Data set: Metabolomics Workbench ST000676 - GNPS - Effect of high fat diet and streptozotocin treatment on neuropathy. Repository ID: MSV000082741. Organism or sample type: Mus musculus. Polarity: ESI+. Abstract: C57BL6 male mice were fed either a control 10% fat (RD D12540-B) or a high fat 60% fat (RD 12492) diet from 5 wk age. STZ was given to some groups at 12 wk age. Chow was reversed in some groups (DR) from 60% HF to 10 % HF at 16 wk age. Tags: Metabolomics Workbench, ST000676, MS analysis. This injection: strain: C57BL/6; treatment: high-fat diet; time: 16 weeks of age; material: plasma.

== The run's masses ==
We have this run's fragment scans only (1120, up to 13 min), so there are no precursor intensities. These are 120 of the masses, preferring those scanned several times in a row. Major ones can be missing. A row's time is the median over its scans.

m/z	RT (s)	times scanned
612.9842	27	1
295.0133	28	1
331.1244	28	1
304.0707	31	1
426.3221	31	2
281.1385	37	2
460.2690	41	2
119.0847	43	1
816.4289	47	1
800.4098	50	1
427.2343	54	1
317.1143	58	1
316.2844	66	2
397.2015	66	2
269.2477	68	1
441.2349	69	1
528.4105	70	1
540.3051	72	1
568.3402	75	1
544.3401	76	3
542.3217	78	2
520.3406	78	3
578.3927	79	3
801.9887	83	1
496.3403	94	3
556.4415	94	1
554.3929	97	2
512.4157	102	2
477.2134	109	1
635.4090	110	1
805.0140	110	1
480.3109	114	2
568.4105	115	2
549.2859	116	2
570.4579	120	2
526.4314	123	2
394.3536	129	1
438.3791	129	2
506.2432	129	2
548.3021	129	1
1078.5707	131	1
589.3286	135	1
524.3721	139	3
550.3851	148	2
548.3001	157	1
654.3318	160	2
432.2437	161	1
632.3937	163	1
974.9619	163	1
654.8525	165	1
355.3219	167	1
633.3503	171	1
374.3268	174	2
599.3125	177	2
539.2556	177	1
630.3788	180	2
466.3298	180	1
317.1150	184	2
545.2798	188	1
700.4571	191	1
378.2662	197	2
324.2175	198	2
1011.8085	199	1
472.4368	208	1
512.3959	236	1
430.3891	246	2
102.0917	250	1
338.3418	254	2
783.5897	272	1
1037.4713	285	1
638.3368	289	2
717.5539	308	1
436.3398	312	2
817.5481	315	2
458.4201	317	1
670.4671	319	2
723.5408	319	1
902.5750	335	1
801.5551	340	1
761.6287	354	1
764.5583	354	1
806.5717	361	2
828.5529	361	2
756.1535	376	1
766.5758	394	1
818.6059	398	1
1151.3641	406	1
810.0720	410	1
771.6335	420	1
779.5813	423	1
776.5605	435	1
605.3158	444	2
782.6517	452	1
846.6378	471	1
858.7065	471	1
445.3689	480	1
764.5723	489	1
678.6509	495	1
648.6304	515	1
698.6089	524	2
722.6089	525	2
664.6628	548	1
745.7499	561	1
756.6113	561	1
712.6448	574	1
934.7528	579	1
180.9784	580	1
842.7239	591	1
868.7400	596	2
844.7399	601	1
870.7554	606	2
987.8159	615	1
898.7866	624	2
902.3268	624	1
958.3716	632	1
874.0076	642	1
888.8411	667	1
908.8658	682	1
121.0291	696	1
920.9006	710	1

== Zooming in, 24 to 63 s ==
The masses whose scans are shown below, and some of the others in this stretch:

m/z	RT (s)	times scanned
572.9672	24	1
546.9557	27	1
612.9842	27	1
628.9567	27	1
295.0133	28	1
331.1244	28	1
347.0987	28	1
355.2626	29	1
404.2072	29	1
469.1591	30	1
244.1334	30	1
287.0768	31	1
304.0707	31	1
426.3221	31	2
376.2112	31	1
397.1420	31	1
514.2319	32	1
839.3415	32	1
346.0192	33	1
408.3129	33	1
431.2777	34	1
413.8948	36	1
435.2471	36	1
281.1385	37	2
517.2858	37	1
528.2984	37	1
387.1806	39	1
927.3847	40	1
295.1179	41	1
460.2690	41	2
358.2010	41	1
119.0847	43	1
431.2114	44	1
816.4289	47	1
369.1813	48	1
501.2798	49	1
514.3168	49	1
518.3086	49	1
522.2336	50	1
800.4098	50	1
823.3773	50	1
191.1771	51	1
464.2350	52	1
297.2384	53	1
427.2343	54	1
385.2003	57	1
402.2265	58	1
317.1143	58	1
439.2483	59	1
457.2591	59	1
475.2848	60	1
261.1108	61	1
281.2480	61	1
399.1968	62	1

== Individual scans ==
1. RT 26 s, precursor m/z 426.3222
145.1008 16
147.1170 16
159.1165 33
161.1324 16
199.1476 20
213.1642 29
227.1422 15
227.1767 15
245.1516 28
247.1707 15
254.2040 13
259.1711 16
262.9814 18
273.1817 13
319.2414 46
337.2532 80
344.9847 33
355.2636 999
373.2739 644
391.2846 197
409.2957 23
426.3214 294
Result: Level 2: cholic acid | C24H40O5 | [M+NH4]+ | CC(CCC(=O)O)C1CCC2C3C(O)CC4CC(O)CCC4(C)C3CC(O)C12C.
Assigned peaks: 426.3214: C24H44NO5+ (precursor) | 391.2846: C24H39O4+ | 373.2739: C24H37O3+ | 355.2636: C24H35O2+ | 337.2532: C24H33O+ | 227.1422: C16H19O+ | 213.1642: C16H21+ | 199.1476: C15H19+ | 161.1324: C12H17+ | 159.1165: C12H15+ | 147.1170: C11H15+ | 145.1008: C11H13+

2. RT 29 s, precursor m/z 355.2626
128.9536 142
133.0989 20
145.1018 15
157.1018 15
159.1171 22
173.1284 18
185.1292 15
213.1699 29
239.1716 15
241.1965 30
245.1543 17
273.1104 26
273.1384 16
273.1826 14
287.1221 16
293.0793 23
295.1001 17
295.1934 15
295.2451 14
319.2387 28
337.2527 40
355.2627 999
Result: Best ion formula, uncertain: C24H35O2+.

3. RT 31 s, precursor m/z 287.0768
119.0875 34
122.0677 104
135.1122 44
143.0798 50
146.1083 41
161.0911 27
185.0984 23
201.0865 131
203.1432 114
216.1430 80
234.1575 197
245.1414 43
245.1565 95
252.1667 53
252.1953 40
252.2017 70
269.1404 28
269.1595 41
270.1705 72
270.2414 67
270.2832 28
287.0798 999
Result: Small ions: 161.0911 C6H13N2O3+. No formula scored well. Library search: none.

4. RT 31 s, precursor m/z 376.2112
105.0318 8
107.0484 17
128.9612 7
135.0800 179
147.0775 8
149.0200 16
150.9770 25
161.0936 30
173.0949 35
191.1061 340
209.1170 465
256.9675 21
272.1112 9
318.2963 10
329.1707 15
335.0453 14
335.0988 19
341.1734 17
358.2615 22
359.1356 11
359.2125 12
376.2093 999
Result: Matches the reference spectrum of Bisphenol A (2,3-dihydroxypropyl) glycidyl ether. Formula C21H26O5, ion [M+NH4]+, structure CC(C)(c1ccc(OCC(O)CO)cc1)c1ccc(OCC2CO2)cc1.
Assigned peaks: 376.2093: C21H30NO5+ (precursor) | 341.1734: C21H25O4+ | 209.1170: C12H17O3+ | 191.1061: C12H15O2+ | 173.0949: C12H13O+ | 135.0800: C9H11O+

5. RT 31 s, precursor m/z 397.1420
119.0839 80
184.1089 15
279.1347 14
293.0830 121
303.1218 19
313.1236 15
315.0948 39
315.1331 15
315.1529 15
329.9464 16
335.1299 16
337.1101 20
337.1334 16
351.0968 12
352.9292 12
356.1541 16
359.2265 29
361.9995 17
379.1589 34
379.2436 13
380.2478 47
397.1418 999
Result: Elutes with scan 4, and together they fit one molecule, C21H26O5, as [M+NH4]+ there and [M+K]+ here. The ion is then C21H26KO5+.

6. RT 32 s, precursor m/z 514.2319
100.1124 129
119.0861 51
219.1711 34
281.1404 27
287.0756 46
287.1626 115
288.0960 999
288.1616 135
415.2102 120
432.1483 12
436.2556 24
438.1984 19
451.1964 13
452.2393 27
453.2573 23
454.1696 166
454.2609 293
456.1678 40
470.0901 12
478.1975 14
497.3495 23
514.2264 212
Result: Small ions: 119.0861 C9H11+, 100.1124 C6H14N+. No formula scored well. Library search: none.

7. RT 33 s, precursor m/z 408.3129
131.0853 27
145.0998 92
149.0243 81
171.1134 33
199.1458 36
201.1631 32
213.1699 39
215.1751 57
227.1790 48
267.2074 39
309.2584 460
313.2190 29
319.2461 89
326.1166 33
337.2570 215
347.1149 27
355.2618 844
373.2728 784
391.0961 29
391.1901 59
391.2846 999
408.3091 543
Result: [M+NH4]+ of C24H38O4; probably 12-Ketolithocholic acid, CC(CCC(=O)O)C1CCC2C3CCC4CC(O)CCC4(C)C3CC(=O)C12C or a near isomer. Confidence 0.85. Likely class: Steroids and steroid derivatives.
Assigned peaks: 408.3091: C24H42NO4+ (precursor) | 391.2846: C24H39O4+ | 373.2728: C24H37O3+ | 355.2618: C24H35O2+ | 309.2584: C23H33+ | 149.0243: C8H5O3+
Possible structures for C24H38O4 [M+NH4]+ (probability): 12-Ketolithocholic acid, CC(CCC(=O)O)C1CCC2C3CCC4CC(O)CCC4(C)C3CC(=O)C12C: 0.42 | 3a,7k-chenodeoxy-cholic-acid, CC(CCC(=O)O)C1CCC2C3C(=O)CC4CC(O)CCC4(C)C3CCC12C: 0.12 | 7beta-Hydroxy-12-oxo-5beta-cholan-24-oic Acid, CC(CCC(=O)O)C1CCC2C3C(O)CC4CCCCC4(C)C3CC(=O)C12C: 0.11 | 3beta-Hydroxy-11-oxo-5beta-cholan-24-oic Acid, CC(CCC(=O)O)C1CCC2C3CCC4CC(O)CCC4(C)C3C(=O)CC12C: 0.07 | CC(CC(O)C(=O)O)C1CCC2C3CCC4CCCCC4(C)C3CC(=O)C12C: 0.05 | none of these: 0.23

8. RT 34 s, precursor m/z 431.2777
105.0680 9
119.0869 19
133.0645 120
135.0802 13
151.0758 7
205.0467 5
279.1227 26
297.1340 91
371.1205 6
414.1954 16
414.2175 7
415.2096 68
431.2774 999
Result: Appears at about the same time as scan 1, and the two masses fit one molecule, C24H40O5, as [M+NH4]+ there and [M+Na]+ here. The ion is then C24H40NaO5+.

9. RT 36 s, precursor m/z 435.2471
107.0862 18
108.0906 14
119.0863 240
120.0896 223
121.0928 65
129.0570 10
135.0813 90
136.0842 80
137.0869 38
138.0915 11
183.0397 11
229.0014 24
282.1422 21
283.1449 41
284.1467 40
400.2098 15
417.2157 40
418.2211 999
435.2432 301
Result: Appears at about the same time as scan 7, and the two masses fit one molecule, C24H38O4, as [M+NH4]+ there and [M+2Na-H]+ here. Without that clue: Mass differences fit NH3 to 418.2211. Small ions: 135.0813 C9H11O+, 119.0863 C9H11+. Candidate ion formulas, none certain: C21H36N2NaO6+ 0.35. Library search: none.

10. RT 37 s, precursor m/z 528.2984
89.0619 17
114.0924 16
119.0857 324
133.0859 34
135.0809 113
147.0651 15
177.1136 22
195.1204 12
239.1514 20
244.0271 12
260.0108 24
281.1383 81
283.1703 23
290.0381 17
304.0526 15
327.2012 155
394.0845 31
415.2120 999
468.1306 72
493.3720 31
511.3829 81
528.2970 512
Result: Small ions: 135.0809 C9H11O+, 119.0857 C9H11+. No formula scored well. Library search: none.

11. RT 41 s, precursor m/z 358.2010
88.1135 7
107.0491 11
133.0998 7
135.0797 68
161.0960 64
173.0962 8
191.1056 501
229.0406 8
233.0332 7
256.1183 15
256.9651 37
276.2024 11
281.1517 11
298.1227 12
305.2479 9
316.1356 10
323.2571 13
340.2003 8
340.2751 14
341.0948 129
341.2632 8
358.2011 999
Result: [M+NH4]+ of C21H24O4, probably Bisphenol A diglycidyl ether, CC(C)(c1ccc(OCC2CO2)cc1)c1ccc(OCC2CO2)cc1. Confidence 0.84. Likely class: Benzene and substituted derivatives. A better scan would help confirm this.
Assigned peaks: 358.2011: C21H28NO4+ (precursor) | 191.1056: C12H15O2+ | 161.0960: C11H13O+ | 135.0797: C9H11O+
Possible structures for C21H24O4 [M+NH4]+ (probability): Bisphenol A diglycidyl ether, CC(C)(c1ccc(OCC2CO2)cc1)c1ccc(OCC2CO2)cc1: 0.84 | none of these: 0.16

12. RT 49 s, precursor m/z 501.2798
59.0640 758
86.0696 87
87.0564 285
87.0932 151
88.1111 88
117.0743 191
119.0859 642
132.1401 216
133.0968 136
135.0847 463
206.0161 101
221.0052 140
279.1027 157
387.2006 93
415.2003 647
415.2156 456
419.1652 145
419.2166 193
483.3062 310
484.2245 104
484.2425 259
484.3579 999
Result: Small ions: 133.0968 C5H13N2O2+, 119.0859 C9H11+, 88.1111 C5H14N+, 87.0564 C3H7N2O+. No formula scored well. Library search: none.

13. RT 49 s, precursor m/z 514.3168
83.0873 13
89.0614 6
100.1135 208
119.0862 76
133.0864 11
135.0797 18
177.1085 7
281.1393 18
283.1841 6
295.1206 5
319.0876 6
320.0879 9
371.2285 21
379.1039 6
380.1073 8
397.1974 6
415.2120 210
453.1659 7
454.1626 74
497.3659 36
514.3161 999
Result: Small ions: 133.0864 C6H13O3+, 119.0862 C9H11+. No formula scored well. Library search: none.

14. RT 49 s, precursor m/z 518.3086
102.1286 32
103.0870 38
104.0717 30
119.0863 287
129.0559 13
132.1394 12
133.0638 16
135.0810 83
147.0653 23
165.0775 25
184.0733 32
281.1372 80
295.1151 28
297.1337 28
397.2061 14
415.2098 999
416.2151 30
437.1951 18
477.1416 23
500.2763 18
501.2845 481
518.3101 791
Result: Small ions: 135.0810 C9H11O+, 119.0863 C9H11+. Candidate ion formulas, none certain: C27H45NNaO7+ 0.12. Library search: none.

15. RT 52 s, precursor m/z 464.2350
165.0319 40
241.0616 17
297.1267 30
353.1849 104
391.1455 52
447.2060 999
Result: Mass differences fit NH3 to 447.2060. Candidate ion formulas, none certain: C24H32F2N3O4+ 0.14; C27H31FN3O3+ 0.12. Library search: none.

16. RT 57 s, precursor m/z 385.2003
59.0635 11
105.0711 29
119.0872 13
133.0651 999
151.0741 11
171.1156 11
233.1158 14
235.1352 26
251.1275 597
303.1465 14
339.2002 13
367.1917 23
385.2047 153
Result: Ion C23H29O5+, likely [M+H]+ of C23H28O5; structure open. Confidence 0.86.
Assigned peaks: 385.2047: C23H29O5+ (precursor) | 251.1275: C14H19O4+ | 133.0651: C9H9O+

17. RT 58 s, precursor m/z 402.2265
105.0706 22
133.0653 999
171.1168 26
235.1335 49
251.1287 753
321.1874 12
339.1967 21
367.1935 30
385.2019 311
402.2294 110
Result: Elutes with scan 16, and the two masses fit one molecule, C23H28O5, as [M+H]+ there and [M+NH4]+ here. That would make the ion C23H32NO5+.
Assigned peaks: 402.2294: C23H32NO5+ (precursor) | 385.2019: C23H29O5+ | 251.1287: C14H19O4+ | 235.1335: C14H19O3+ | 133.0653: C9H9O+

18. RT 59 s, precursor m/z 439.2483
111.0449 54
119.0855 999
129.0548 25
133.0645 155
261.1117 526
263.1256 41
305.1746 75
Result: Best ion formula, uncertain: C27H35O5+. Confidence 0.57.
Assigned peaks: 305.1746: C18H25O4+ | 261.1117: C15H17O4+ | 133.0645: C9H9O+ | 119.0855: C9H11+ | 111.0449: C6H7O2+

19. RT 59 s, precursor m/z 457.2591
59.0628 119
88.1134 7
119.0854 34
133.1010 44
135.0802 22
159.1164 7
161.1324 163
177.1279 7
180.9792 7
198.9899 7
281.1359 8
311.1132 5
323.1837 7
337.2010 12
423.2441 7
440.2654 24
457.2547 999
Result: Small ions: 161.1324 C12H17+, 133.1010 C10H13+, 119.0854 C9H11+. No formula scored well. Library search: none.

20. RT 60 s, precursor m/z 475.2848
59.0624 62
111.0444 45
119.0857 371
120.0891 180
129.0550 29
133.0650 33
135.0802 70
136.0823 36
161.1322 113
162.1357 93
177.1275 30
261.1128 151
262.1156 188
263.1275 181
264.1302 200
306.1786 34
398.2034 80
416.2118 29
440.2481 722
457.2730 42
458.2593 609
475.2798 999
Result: Mass differences fit NH3 to 458.2593, H2O + NH3 to 440.2481. Small ions: 161.1322 C12H17+, 119.0857 C9H11+, 111.0444 C6H7O2+. No formula scored well. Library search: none.

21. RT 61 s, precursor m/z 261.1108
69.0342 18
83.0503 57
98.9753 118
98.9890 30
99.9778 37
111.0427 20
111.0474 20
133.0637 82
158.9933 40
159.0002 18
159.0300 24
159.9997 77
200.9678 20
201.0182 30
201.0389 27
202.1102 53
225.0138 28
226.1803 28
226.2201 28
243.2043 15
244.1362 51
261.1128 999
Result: Best ion formula, uncertain: C15H17O4+. A better scan would help confirm this.

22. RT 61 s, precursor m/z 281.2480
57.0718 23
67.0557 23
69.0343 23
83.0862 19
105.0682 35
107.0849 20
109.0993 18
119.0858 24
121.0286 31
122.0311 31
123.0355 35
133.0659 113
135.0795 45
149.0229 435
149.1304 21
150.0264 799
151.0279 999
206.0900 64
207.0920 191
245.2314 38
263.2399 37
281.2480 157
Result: Best ion formula, uncertain: C18H33O2+. Possibly formed in the source. Some main peaks are unassigned, so the spectrum may be mixed.

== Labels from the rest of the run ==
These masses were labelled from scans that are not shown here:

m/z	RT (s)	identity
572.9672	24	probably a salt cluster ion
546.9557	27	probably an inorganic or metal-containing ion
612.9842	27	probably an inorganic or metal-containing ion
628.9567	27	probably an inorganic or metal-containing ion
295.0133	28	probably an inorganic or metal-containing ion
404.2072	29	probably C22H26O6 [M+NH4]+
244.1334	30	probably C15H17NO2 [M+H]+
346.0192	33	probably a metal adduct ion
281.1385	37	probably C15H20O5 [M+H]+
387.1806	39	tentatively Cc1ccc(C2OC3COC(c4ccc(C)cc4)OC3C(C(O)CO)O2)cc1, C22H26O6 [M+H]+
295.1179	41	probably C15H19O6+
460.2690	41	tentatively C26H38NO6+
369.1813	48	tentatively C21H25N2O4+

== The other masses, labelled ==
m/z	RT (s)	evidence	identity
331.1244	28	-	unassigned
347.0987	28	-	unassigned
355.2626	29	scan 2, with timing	probably [M+H-2H2O]+ of the molecule that gives 408.3129 (likely 12-Ketolithocholic acid or an isomer)
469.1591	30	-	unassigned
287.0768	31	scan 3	unassigned
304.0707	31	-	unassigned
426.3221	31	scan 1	putatively cholic acid, C24H40O5 [M+NH4]+
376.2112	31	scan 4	putatively Bisphenol A (2,3-dihydroxypropyl) glycidyl ether, C21H26O5 [M+NH4]+, usually a lab contaminant
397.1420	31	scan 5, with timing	probably [M+K]+ of the molecule that gives 376.2112 (C21H26O5), usually a lab contaminant
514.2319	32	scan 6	unassigned
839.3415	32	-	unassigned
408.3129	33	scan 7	likely 12-Ketolithocholic acid or an isomer, C24H38O4 [M+NH4]+
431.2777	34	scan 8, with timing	probably [M+Na]+ of the molecule that gives 426.3221 (putatively cholic acid)
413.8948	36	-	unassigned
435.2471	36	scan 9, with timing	probably [M+2Na-H]+ of the molecule that gives 408.3129 (likely 12-Ketolithocholic acid or an isomer)
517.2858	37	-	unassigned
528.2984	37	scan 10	unassigned
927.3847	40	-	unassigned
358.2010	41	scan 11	likely Bisphenol A diglycidyl ether, C21H24O4 [M+NH4]+, usually a lab contaminant
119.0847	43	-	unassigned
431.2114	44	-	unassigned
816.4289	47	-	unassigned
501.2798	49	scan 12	unassigned
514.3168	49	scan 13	unassigned
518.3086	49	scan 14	unassigned
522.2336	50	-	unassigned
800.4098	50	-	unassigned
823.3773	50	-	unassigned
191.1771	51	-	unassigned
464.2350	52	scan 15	unassigned
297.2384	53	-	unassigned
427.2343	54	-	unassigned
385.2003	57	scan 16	probably C23H28O5 [M+H]+
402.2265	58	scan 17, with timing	probably [M+NH4]+ of the molecule that gives 385.2003 (C23H28O5)
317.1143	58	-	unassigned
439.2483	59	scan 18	tentatively C27H35O5+
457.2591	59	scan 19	unassigned
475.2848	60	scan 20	unassigned
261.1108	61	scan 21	tentatively C15H17O4+
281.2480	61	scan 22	tentatively C18H33O2+ (the spectrum may be mixed)
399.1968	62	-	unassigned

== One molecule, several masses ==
- At 31 s, 2 masses probably come from one molecule, putatively cholic acid (C24H40O5): 426.3221 [M+NH4]+ and 431.2777 [M+Na]+.
- At 31 s, 2 masses probably come from one molecule, putatively Bisphenol A (2,3-dihydroxypropyl) glycidyl ether (C21H26O5), usually a lab contaminant: 376.2112 [M+NH4]+ and 397.1420 [M+K]+.
- At 33 s, 3 masses probably come from one molecule, likely 12-Ketolithocholic acid or an isomer (C24H38O4): 408.3129 [M+NH4]+, 355.2626 [M+H-2H2O]+ and 435.2471 [M+2Na-H]+.
- At 57 s, 2 masses probably come from one molecule, C23H28O5: 385.2003 [M+H]+ and 402.2265 [M+NH4]+.